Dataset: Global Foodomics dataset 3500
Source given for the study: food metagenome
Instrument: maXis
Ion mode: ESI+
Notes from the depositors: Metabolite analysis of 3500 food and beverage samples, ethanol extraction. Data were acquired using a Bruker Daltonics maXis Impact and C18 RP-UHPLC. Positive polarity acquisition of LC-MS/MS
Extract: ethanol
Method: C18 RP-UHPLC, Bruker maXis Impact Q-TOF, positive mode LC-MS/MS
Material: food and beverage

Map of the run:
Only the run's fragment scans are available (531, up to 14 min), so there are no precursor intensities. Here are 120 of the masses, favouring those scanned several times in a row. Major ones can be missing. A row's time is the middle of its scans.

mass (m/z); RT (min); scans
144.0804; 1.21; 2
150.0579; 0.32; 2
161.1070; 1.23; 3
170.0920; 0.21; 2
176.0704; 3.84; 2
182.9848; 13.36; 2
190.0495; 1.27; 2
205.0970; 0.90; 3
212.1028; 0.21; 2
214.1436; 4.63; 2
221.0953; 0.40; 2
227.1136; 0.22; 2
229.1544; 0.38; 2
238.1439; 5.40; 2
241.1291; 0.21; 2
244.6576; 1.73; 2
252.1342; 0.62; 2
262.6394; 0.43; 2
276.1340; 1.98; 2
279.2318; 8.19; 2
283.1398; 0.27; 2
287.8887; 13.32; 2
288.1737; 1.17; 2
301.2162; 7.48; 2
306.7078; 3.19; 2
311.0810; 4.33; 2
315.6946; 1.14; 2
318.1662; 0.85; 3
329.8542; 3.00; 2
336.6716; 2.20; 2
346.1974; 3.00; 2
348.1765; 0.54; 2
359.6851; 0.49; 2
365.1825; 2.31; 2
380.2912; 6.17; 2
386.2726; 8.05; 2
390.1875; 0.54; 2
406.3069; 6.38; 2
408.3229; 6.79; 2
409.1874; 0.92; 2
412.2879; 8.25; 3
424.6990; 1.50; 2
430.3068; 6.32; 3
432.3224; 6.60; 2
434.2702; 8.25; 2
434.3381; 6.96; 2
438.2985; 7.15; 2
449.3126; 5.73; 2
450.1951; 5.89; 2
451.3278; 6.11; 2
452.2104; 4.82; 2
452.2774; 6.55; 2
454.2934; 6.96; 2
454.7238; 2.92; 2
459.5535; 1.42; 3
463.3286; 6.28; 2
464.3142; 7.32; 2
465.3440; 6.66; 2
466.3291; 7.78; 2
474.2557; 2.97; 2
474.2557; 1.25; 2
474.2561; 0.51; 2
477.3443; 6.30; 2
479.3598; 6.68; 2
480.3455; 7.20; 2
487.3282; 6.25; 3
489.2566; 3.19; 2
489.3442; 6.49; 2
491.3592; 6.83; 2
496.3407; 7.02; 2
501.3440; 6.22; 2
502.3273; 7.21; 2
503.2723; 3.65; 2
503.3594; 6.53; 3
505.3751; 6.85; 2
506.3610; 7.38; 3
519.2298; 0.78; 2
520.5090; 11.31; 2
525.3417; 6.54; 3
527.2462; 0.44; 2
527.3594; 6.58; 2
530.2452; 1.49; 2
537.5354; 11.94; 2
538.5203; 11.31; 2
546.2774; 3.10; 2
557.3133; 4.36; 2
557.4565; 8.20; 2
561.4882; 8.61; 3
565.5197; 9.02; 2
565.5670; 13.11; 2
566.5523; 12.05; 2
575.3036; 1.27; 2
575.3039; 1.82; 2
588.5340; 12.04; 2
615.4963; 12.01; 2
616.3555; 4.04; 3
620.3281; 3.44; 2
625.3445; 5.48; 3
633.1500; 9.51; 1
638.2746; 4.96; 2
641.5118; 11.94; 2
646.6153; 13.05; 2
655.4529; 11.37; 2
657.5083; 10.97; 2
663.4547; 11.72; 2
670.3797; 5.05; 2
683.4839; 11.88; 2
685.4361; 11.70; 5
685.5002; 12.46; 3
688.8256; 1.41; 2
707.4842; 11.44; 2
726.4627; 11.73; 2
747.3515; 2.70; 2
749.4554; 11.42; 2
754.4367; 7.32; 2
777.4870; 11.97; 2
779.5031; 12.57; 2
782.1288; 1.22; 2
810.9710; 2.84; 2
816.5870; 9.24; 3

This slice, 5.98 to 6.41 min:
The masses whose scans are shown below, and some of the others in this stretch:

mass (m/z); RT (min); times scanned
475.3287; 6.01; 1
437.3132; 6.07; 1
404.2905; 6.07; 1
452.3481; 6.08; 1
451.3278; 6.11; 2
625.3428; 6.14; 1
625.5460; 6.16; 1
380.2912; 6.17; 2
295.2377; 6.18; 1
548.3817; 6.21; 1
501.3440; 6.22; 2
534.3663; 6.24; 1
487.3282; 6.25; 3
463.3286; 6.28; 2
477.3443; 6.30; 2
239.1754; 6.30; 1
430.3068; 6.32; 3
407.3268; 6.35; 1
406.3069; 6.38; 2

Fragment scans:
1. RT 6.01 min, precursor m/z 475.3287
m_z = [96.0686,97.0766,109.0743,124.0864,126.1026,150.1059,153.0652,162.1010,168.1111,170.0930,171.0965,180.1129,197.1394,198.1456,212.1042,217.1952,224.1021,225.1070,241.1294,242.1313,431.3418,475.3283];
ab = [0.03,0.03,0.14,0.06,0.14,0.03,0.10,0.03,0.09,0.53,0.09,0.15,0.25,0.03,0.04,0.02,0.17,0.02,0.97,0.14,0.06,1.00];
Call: Best ion formula, uncertain: C26H43N4O4+.
Peak assignments: m/z 475.3283 precursor | m/z 241.1294 C10H17N4O3+ | m/z 224.1021 C10H14N3O3+ | m/z 197.1394 C9H17N4O+ | m/z 180.1129 C9H14N3O+ | m/z 170.0930 C7H12N3O2+ | m/z 153.0652 C7H9N2O2+ | m/z 126.1026 C6H12N3+ | m/z 124.0864 C6H10N3+
Chance of each structure for C26H42N4O4 [M+H]+: CCCC=CCC=CCCCCCCCC(=O)NCCC(=O)NC(Cc1cncn1C)C(=O)O (in silico), p=20% | something else, p=80%

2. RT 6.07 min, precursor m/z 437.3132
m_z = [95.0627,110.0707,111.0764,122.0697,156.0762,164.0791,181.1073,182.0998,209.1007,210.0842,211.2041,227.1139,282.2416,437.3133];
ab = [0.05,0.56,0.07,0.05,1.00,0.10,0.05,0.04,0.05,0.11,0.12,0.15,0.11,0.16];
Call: Ion C23H41N4O4+, likely [M+H]+ of C23H40N4O4; structure open.
Peak assignments: m/z 437.3133 precursor | m/z 282.2416 C17H32NO2+ | m/z 227.1139 C9H15N4O3+ | m/z 181.1073 C8H13N4O+ | m/z 156.0762 C6H10N3O2+ | m/z 110.0707 C5H8N3+
Chance of each structure for C23H40N4O4 [M+H]+: CCCCCCCCCCCCCC(=O)NCCC(=O)NC(Cc1cnc[nH]1)C(=O)O (in silico), p=22% | something else, p=78%

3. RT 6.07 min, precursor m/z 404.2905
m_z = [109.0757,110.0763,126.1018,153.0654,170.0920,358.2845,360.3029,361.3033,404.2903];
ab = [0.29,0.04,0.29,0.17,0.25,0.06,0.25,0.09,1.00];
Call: Best ion formula, uncertain: C23H38N3O3+.
Peak assignments: m/z 404.2903 precursor | m/z 358.2845 C22H36N3O+ loss of CH2O2 | m/z 170.0920 C7H12N3O2+ | m/z 153.0654 C7H9N2O2+ | m/z 126.1018 C6H12N3+ | m/z 109.0757 C6H9N2+

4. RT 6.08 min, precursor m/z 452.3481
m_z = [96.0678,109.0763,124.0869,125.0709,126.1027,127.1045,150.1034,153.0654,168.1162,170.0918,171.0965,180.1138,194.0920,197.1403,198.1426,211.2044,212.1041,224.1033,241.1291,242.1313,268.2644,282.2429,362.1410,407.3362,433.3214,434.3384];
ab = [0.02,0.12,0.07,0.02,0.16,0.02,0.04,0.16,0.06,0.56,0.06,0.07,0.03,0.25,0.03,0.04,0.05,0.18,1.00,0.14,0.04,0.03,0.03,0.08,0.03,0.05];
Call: Ion C25H46N3O4+, likely [M+H]+ of C25H45N3O4; structure open. Likely class: Carboxylic acids and derivatives. A better scan would help confirm this.
Peak assignments: m/z 434.3384 C25H44N3O3+ loss of H2O | m/z 241.1291 C12H19NO4+• | m/z 224.1033 C10H14N3O3+ | m/z 211.2044 C14H27O+ | m/z 180.1138 C9H14N3O+ | m/z 170.0918 C7H12N3O2+ | m/z 153.0654 C7H9N2O2+ | m/z 126.1027 C6H12N3+ | m/z 124.0869 C6H10N3+ | m/z 109.0763 C6H9N2+
Chance of each structure for C25H45N3O4 [M+H]+: CCCCCCC(O)CCCCCCCCCCC(=O)NC(Cc1cncn1C)C(=O)O (in silico), p=12% | CCCCCCCCCCCCCCCC(O)CC(=O)NC(Cc1cncn1C)C(=O)O (in silico), p=7% | something else, p=81%

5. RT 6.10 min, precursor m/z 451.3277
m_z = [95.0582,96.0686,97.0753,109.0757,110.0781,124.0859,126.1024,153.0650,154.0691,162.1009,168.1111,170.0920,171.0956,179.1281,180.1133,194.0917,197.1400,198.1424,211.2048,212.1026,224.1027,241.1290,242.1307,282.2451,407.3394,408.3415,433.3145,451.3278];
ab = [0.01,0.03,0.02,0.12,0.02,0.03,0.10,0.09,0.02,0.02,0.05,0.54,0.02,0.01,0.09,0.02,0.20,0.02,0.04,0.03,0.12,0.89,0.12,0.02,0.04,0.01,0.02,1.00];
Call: Ion C24H43N4O4+, likely [M+H]+ of C24H42N4O4; structure open. Likely class: Carboxylic acids and derivatives.
Peak assignments: m/z 451.3278 precursor | m/z 407.3394 C23H43N4O2+ loss of CO2 | m/z 241.1290 C10H17N4O3+ | m/z 224.1027 C10H14N3O3+ | m/z 211.2048 C14H27O+ | m/z 197.1400 C9H17N4O+ | m/z 180.1133 C9H14N3O+ | m/z 170.0920 C7H12N3O2+ | m/z 153.0650 C7H9N2O2+ | m/z 126.1024 C6H12N3+ | m/z 109.0757 C6H9N2+
Chance of each structure for C24H42N4O4 [M+H]+: CCCCCCCCCCCCCC(=O)NCCC(=O)NC(Cc1cncn1C)C(=O)O (in silico), p=22% | something else, p=78%

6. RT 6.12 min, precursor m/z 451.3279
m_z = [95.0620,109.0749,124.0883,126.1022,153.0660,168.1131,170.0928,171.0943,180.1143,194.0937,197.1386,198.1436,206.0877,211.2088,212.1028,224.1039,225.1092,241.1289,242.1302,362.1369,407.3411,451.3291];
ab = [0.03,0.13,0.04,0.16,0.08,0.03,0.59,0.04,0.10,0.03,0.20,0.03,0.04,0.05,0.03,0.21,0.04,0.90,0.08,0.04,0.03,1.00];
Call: Ion C24H43N4O4+, likely [M+H]+ of C24H42N4O4; structure open. Likely class: Carboxylic acids and derivatives.
Peak assignments: m/z 451.3291 precursor | m/z 241.1289 C10H17N4O3+ | m/z 197.1386 C9H17N4O+ | m/z 180.1143 C11H16O2+• | m/z 170.0928 C7H12N3O2+ | m/z 153.0660 C7H9N2O2+ | m/z 126.1022 C6H12N3+ | m/z 109.0749 C6H9N2+
Chance of each structure for C24H42N4O4 [M+H]+: CCCCCCCCCCCCCC(=O)NCCC(=O)NC(Cc1cncn1C)C(=O)O (in silico), p=22% | something else, p=78%

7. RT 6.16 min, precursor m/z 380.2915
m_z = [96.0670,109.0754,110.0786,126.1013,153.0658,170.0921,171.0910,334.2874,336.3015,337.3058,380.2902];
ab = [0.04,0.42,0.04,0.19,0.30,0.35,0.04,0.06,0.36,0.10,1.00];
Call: Ion C21H38N3O3+, likely [M+H]+ of C21H37N3O3; structure open. Likely class: Carboxylic acids and derivatives.
Peak assignments: m/z 380.2902 precursor | m/z 336.3015 C20H38N3O+ loss of CO2 | m/z 171.0910 C11H11N2+ | m/z 170.0921 C7H12N3O2+ | m/z 153.0658 C7H9N2O2+ | m/z 109.0754 C6H9N2+
Chance of each structure for C21H37N3O3 [M+H]+: CCCCCCCCCCCCCC(=O)NC(Cc1cncn1C)C(=O)O (in silico), p=22% | something else, p=78%

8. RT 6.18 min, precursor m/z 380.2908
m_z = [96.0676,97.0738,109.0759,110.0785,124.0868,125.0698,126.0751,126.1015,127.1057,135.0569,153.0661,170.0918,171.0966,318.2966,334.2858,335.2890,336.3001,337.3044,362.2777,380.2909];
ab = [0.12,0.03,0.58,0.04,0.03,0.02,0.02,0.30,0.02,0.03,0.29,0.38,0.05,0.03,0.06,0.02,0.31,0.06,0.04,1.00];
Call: Ion C21H38N3O3+, likely [M+H]+ of C21H37N3O3; structure open. Likely class: Carboxylic acids and derivatives.
Peak assignments: m/z 380.2909 precursor | m/z 362.2777 C21H36N3O2+ loss of H2O | m/z 336.3001 C20H38N3O+ loss of CO2 | m/z 334.2858 C20H36N3O+ loss of CH2O2 | m/z 170.0918 C7H12N3O2+ | m/z 153.0661 C7H9N2O2+ | m/z 126.1015 C6H12N3+ | m/z 124.0868 C6H10N3+ | m/z 109.0759 C6H9N2+
Chance of each structure for C21H37N3O3 [M+H]+: CCCCCCCCCCCCCC(=O)NC(Cc1cncn1C)C(=O)O (in silico), p=22% | something else, p=78%

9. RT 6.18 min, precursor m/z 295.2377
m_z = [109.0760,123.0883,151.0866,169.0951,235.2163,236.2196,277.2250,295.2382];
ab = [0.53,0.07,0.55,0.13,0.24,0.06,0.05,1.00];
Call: Neutral losses: C2H4O2 to 235.2163. Candidate ion formulas, none certain: C17H31N2O2+, score 0.87. The first would be C17H30N2O2 as [M+H]+. If C17H31N2O2+: fragment formulas: 235.2163 C15H27N2+, 151.0866 C8H11N2O+, 109.0760 C6H9N2+.

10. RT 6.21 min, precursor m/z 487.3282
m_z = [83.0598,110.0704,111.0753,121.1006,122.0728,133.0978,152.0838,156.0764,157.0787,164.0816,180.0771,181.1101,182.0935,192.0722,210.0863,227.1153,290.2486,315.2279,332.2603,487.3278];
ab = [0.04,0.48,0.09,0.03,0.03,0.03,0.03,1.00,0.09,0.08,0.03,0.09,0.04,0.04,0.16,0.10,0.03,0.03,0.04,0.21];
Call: Ion C27H43N4O4+, likely [M+H]+ of C27H42N4O4; structure open. Likely class: Peptidomimetics.
Peak assignments: m/z 487.3278 precursor | m/z 227.1153 C11H17NO4+• | m/z 210.0863 C9H12N3O3+ | m/z 164.0816 C8H10N3O+ | m/z 156.0764 C6H10N3O2+ | m/z 110.0704 C5H8N3+

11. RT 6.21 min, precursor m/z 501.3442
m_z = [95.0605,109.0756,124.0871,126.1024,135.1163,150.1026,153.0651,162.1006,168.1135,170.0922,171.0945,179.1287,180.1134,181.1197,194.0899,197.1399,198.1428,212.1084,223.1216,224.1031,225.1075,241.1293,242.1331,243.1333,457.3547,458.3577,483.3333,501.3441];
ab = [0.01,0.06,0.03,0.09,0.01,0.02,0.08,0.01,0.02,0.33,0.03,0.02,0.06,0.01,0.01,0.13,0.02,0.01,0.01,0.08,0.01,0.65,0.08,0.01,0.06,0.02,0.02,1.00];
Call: Ion C28H45N4O4+, likely [M+H]+ of C28H44N4O4; structure open. Likely class: Carboxylic acids and derivatives.
Peak assignments: m/z 501.3441 precursor | m/z 457.3547 C27H45N4O2+ loss of CO2 | m/z 241.1293 C10H17N4O3+ | m/z 224.1031 C10H14N3O3+ | m/z 197.1399 C9H17N4O+ | m/z 180.1134 C9H14N3O+ | m/z 170.0922 C7H12N3O2+ | m/z 153.0651 C7H9N2O2+ | m/z 126.1024 C6H12N3+ | m/z 124.0871 C6H10N3+ | m/z 109.0756 C6H9N2+
Chance of each structure for C28H44N4O4 [M+H]+: CCC=CCC=CCC=CCCCCCCCC(=O)NCCC(=O)NC(Cc1cncn1C)C(=O)O (in silico), p=23% | something else, p=77%

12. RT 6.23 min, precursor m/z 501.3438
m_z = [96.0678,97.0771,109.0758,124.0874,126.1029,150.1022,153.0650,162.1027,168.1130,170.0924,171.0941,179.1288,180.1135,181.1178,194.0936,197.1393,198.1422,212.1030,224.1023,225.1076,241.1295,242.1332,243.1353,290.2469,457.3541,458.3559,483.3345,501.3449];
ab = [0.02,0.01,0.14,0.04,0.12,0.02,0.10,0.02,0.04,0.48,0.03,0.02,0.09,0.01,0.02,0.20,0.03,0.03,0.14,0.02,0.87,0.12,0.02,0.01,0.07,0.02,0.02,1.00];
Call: Level 3: related to the [M+H]+ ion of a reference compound, CC(NCCC(=O)NC(Cc1cncn1C)C(=O)O)C1CCC2C3CCC4CC(O)CCC4(C)C3CCC12C, with -C3H6 (-42.0470 Da). (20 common, 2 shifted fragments) Likely C28H44N4O4, observed as [M+H]+. The scaffold is a hypothesis.
Peak assignments: m/z 501.3449 precursor | m/z 483.3345 C28H43N4O3+ loss of H2O | m/z 290.2469 C19H32NO+ | m/z 241.1295 C10H17N4O3+ | m/z 224.1023 C10H14N3O3+ | m/z 212.1030 C9H14N3O3+ | m/z 197.1393 C9H17N4O+ | m/z 180.1135 C9H14N3O+ | m/z 179.1288 C9H15N4+ | m/z 170.0924 C7H12N3O2+ | m/z 168.1130 C8H14N3O+ | m/z 153.0650 C7H9N2O2+ | m/z 150.1022 C8H12N3+ | m/z 126.1029 C6H12N3+ | m/z 124.0874 C6H10N3+ | m/z 109.0758 C6H9N2+

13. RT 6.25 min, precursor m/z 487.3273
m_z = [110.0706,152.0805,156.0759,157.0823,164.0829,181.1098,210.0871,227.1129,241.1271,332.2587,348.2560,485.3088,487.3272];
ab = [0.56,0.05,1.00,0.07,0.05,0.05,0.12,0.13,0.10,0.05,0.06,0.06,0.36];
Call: Ion C27H43N4O4+, likely [M+H]+ of C27H42N4O4; structure open.
Peak assignments: m/z 487.3272 precursor | m/z 332.2587 C21H34NO2+ | m/z 227.1129 C9H15N4O3+ | m/z 210.0871 C9H12N3O3+ | m/z 156.0759 C6H10N3O2+ | m/z 110.0706 C5H8N3+

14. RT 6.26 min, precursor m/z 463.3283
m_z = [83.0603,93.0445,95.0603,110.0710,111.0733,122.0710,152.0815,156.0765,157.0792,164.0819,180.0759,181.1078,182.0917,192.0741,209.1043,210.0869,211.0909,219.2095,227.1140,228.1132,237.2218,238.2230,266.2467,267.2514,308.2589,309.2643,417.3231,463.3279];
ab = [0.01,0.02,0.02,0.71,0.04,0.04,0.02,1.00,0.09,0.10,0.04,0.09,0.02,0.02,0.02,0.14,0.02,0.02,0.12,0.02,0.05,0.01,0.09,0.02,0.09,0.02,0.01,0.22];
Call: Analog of *NC(Cc1ncc[nH]1)C(=O)O with * = one 16:1 acyl chain; mass difference +71.0371, +C3H5NO. 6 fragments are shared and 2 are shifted. So [M+H]+ of C25H42N4O4. The scaffold is a hypothesis.
Peak assignments: m/z 463.3279 precursor | m/z 417.3231 C24H41N4O2+ loss of CH2O2 | m/z 228.1132 C13H14N3O+ | m/z 227.1140 C9H15N4O3+ | m/z 210.0869 C9H12N3O3+ | m/z 181.1078 C8H13N4O+ | m/z 164.0819 C8H10N3O+ | m/z 156.0765 C6H10N3O2+ | m/z 110.0710 C5H8N3+ | m/z 95.0603 C5H7N2+ | m/z 93.0445 C5H5N2+ | m/z 83.0603 C4H7N2+

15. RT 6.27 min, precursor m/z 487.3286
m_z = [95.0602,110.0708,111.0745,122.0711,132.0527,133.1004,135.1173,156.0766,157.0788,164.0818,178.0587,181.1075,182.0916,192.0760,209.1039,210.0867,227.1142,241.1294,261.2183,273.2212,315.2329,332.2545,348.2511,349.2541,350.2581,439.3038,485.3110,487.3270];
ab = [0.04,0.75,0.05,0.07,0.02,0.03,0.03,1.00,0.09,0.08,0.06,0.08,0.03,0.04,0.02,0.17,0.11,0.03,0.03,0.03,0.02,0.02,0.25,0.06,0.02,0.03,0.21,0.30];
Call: Ion C27H43N4O4+, likely [M+H]+ of C27H42N4O4; structure open. Likely class: Peptidomimetics.
Peak assignments: m/z 487.3270 precursor | m/z 227.1142 C9H15N4O3+ | m/z 210.0867 C9H12N3O3+ | m/z 181.1075 C8H13N4O+ | m/z 164.0818 C8H10N3O+ | m/z 156.0766 C6H10N3O2+ | m/z 122.0711 C6H8N3+ | m/z 110.0708 C5H8N3+

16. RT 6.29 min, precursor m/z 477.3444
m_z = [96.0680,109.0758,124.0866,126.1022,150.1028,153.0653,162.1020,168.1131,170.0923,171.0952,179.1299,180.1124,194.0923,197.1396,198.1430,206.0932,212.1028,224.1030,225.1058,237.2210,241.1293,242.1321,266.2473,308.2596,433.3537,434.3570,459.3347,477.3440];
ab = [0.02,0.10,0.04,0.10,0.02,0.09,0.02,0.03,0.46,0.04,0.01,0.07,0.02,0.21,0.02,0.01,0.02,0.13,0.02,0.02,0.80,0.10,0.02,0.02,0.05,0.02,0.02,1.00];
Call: Ion C26H45N4O4+, likely [M+H]+ of C26H44N4O4; structure open.
Peak assignments: m/z 477.3440 precursor | m/z 433.3537 C25H45N4O2+ loss of CO2 | m/z 241.1293 C10H17N4O3+ | m/z 224.1030 C10H14N3O3+ | m/z 197.1396 C9H17N4O+ | m/z 180.1124 C9H14N3O+ | m/z 170.0923 C7H12N3O2+ | m/z 168.1131 C8H14N3O+ | m/z 153.0653 C7H9N2O2+ | m/z 126.1022 C6H12N3+ | m/z 124.0866 C6H10N3+ | m/z 109.0758 C6H9N2+
Chance of each structure for C26H44N4O4 [M+H]+: CCCCCCC=CCCCCCCCC(=O)NCCC(=O)NC(Cc1cncn1C)C(=O)O (in silico), p=22% | something else, p=78%

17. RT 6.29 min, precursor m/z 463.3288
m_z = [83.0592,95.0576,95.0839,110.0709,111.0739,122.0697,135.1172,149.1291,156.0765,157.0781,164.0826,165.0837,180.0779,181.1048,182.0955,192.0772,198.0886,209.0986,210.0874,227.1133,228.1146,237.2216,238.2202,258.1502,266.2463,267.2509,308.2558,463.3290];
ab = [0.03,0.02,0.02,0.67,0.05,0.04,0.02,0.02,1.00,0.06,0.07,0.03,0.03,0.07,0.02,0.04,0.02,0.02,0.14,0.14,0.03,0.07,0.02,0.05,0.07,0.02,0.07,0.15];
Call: Ion C25H43N4O4+, likely [M+H]+ of C25H42N4O4; structure open.
Peak assignments: m/z 463.3290 precursor | m/z 237.2216 C16H29O+ | m/z 227.1133 C9H15N4O3+ | m/z 210.0874 C9H12N3O3+ | m/z 192.0772 C9H10N3O2+ | m/z 156.0765 C6H10N3O2+ | m/z 110.0709 C5H8N3+

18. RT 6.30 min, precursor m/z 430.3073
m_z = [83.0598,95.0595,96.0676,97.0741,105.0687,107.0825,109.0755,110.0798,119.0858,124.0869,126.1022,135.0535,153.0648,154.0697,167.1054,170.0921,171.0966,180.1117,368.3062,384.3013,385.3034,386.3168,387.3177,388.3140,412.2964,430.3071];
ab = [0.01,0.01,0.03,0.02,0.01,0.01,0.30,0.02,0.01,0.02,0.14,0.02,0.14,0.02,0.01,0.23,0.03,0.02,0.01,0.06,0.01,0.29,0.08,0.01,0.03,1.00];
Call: Ion C25H40N3O3+, likely [M+H]+ of C25H39N3O3; structure open. Likely class: Carboxylic acids and derivatives.
Peak assignments: m/z 430.3071 precursor | m/z 412.2964 C25H38N3O2+ loss of H2O | m/z 386.3168 C24H40N3O+ loss of CO2 | m/z 384.3013 C24H38N3O+ loss of CH2O2 | m/z 170.0921 C7H12N3O2+ | m/z 153.0648 C7H9N2O2+ | m/z 126.1022 C6H12N3+ | m/z 124.0869 C6H10N3+ | m/z 109.0755 C6H9N2+

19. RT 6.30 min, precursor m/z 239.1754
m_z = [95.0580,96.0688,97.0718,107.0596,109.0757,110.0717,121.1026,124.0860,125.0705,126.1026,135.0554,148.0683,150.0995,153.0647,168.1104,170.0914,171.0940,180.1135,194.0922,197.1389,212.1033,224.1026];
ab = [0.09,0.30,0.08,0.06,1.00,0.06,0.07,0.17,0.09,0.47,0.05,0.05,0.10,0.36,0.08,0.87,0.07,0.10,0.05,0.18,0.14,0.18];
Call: Best ion formula, uncertain: C13H23N2O2+.

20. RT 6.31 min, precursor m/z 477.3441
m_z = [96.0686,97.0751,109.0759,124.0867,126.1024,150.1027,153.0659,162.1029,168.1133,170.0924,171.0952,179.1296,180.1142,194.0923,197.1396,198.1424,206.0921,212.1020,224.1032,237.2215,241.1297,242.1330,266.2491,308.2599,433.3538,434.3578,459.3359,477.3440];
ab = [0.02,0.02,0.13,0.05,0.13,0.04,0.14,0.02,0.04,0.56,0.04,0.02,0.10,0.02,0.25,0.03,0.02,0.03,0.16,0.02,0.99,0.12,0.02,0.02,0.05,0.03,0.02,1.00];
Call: Ion C26H45N4O4+, likely [M+H]+ of C26H44N4O4; structure open.
Peak assignments: m/z 477.3440 precursor | m/z 433.3538 C25H45N4O2+ loss of CO2 | m/z 241.1297 C10H17N4O3+ | m/z 224.1032 C10H14N3O3+ | m/z 197.1396 C9H17N4O+ | m/z 180.1142 C11H16O2+• | m/z 170.0924 C7H12N3O2+ | m/z 153.0659 C7H9N2O2+ | m/z 126.1024 C6H12N3+ | m/z 124.0867 C6H10N3+ | m/z 109.0759 C6H9N2+
Chance of each structure for C26H44N4O4 [M+H]+: CCCCCCC=CCCCCCCCC(=O)NCCC(=O)NC(Cc1cncn1C)C(=O)O (in silico), p=22% | something else, p=78%

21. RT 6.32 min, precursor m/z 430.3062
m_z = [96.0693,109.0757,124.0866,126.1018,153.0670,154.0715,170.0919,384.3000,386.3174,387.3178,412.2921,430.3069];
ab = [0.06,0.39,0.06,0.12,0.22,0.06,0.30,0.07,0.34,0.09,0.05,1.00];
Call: Ion C25H40N3O3+, likely [M+H]+ of C25H39N3O3; structure open. Likely class: Carboxylic acids and derivatives.
Peak assignments: m/z 430.3069 precursor | m/z 386.3174 C24H40N3O+ loss of CO2 | m/z 384.3000 C24H38N3O+ loss of CH2O2 | m/z 170.0919 C7H12N3O2+ | m/z 126.1018 C6H12N3+ | m/z 124.0866 C6H10N3+ | m/z 109.0757 C6H9N2+

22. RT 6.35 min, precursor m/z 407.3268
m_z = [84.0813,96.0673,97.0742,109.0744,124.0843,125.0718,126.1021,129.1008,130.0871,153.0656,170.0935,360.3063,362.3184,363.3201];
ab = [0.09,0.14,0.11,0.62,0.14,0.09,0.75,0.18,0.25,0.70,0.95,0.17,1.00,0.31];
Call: Small ions: 126.1021 C6H12N3+, 84.0813 C5H10N+.

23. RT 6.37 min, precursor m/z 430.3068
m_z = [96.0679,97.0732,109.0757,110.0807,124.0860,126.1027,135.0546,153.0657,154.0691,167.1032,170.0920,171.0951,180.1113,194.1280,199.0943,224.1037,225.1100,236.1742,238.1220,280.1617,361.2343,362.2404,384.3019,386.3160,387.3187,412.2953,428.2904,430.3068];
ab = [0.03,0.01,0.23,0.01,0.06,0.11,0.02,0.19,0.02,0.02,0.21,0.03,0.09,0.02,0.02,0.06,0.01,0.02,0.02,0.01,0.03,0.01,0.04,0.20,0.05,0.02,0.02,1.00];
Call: Ion C25H40N3O3+, likely [M+H]+ of C25H39N3O3; structure open. Likely class: Carboxylic acids and derivatives.
Peak assignments: m/z 430.3068 precursor | m/z 412.2953 C25H38N3O2+ loss of H2O | m/z 386.3160 C24H40N3O+ loss of CO2 | m/z 384.3019 C24H38N3O+ loss of CH2O2 | m/z 361.2343 C20H31N3O3+• | m/z 236.1742 C13H22N3O+ | m/z 224.1037 C10H14N3O3+ | m/z 194.1280 C10H16N3O+ | m/z 170.0920 C7H12N3O2+ | m/z 153.0657 C7H9N2O2+ | m/z 135.0546 C7H7N2O+ | m/z 126.1027 C6H12N3+ | m/z 124.0860 C6H10N3+ | m/z 109.0757 C6H9N2+

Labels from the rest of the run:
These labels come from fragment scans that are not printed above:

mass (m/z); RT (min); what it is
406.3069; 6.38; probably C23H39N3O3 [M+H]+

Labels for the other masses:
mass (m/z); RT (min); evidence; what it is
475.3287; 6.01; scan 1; tentatively C26H43N4O4+
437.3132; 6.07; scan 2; probably C23H40N4O4 [M+H]+
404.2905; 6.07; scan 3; tentatively C23H38N3O3+
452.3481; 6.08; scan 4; probably C25H45N3O4 [M+H]+
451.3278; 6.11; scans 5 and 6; probably C24H42N4O4 [M+H]+
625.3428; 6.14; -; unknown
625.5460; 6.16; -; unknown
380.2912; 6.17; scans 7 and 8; probably C21H37N3O3 [M+H]+
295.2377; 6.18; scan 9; unknown
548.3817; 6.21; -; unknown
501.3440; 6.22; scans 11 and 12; probably C28H44N4O4 [M+H]+
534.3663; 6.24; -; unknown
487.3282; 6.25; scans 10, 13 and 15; probably C27H42N4O4 [M+H]+
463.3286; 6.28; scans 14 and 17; probably C25H42N4O4 [M+H]+
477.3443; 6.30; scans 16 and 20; probably C26H44N4O4 [M+H]+
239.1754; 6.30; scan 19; tentatively C13H23N2O2+
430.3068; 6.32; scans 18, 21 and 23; probably C25H39N3O3 [M+H]+
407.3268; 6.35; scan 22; unknown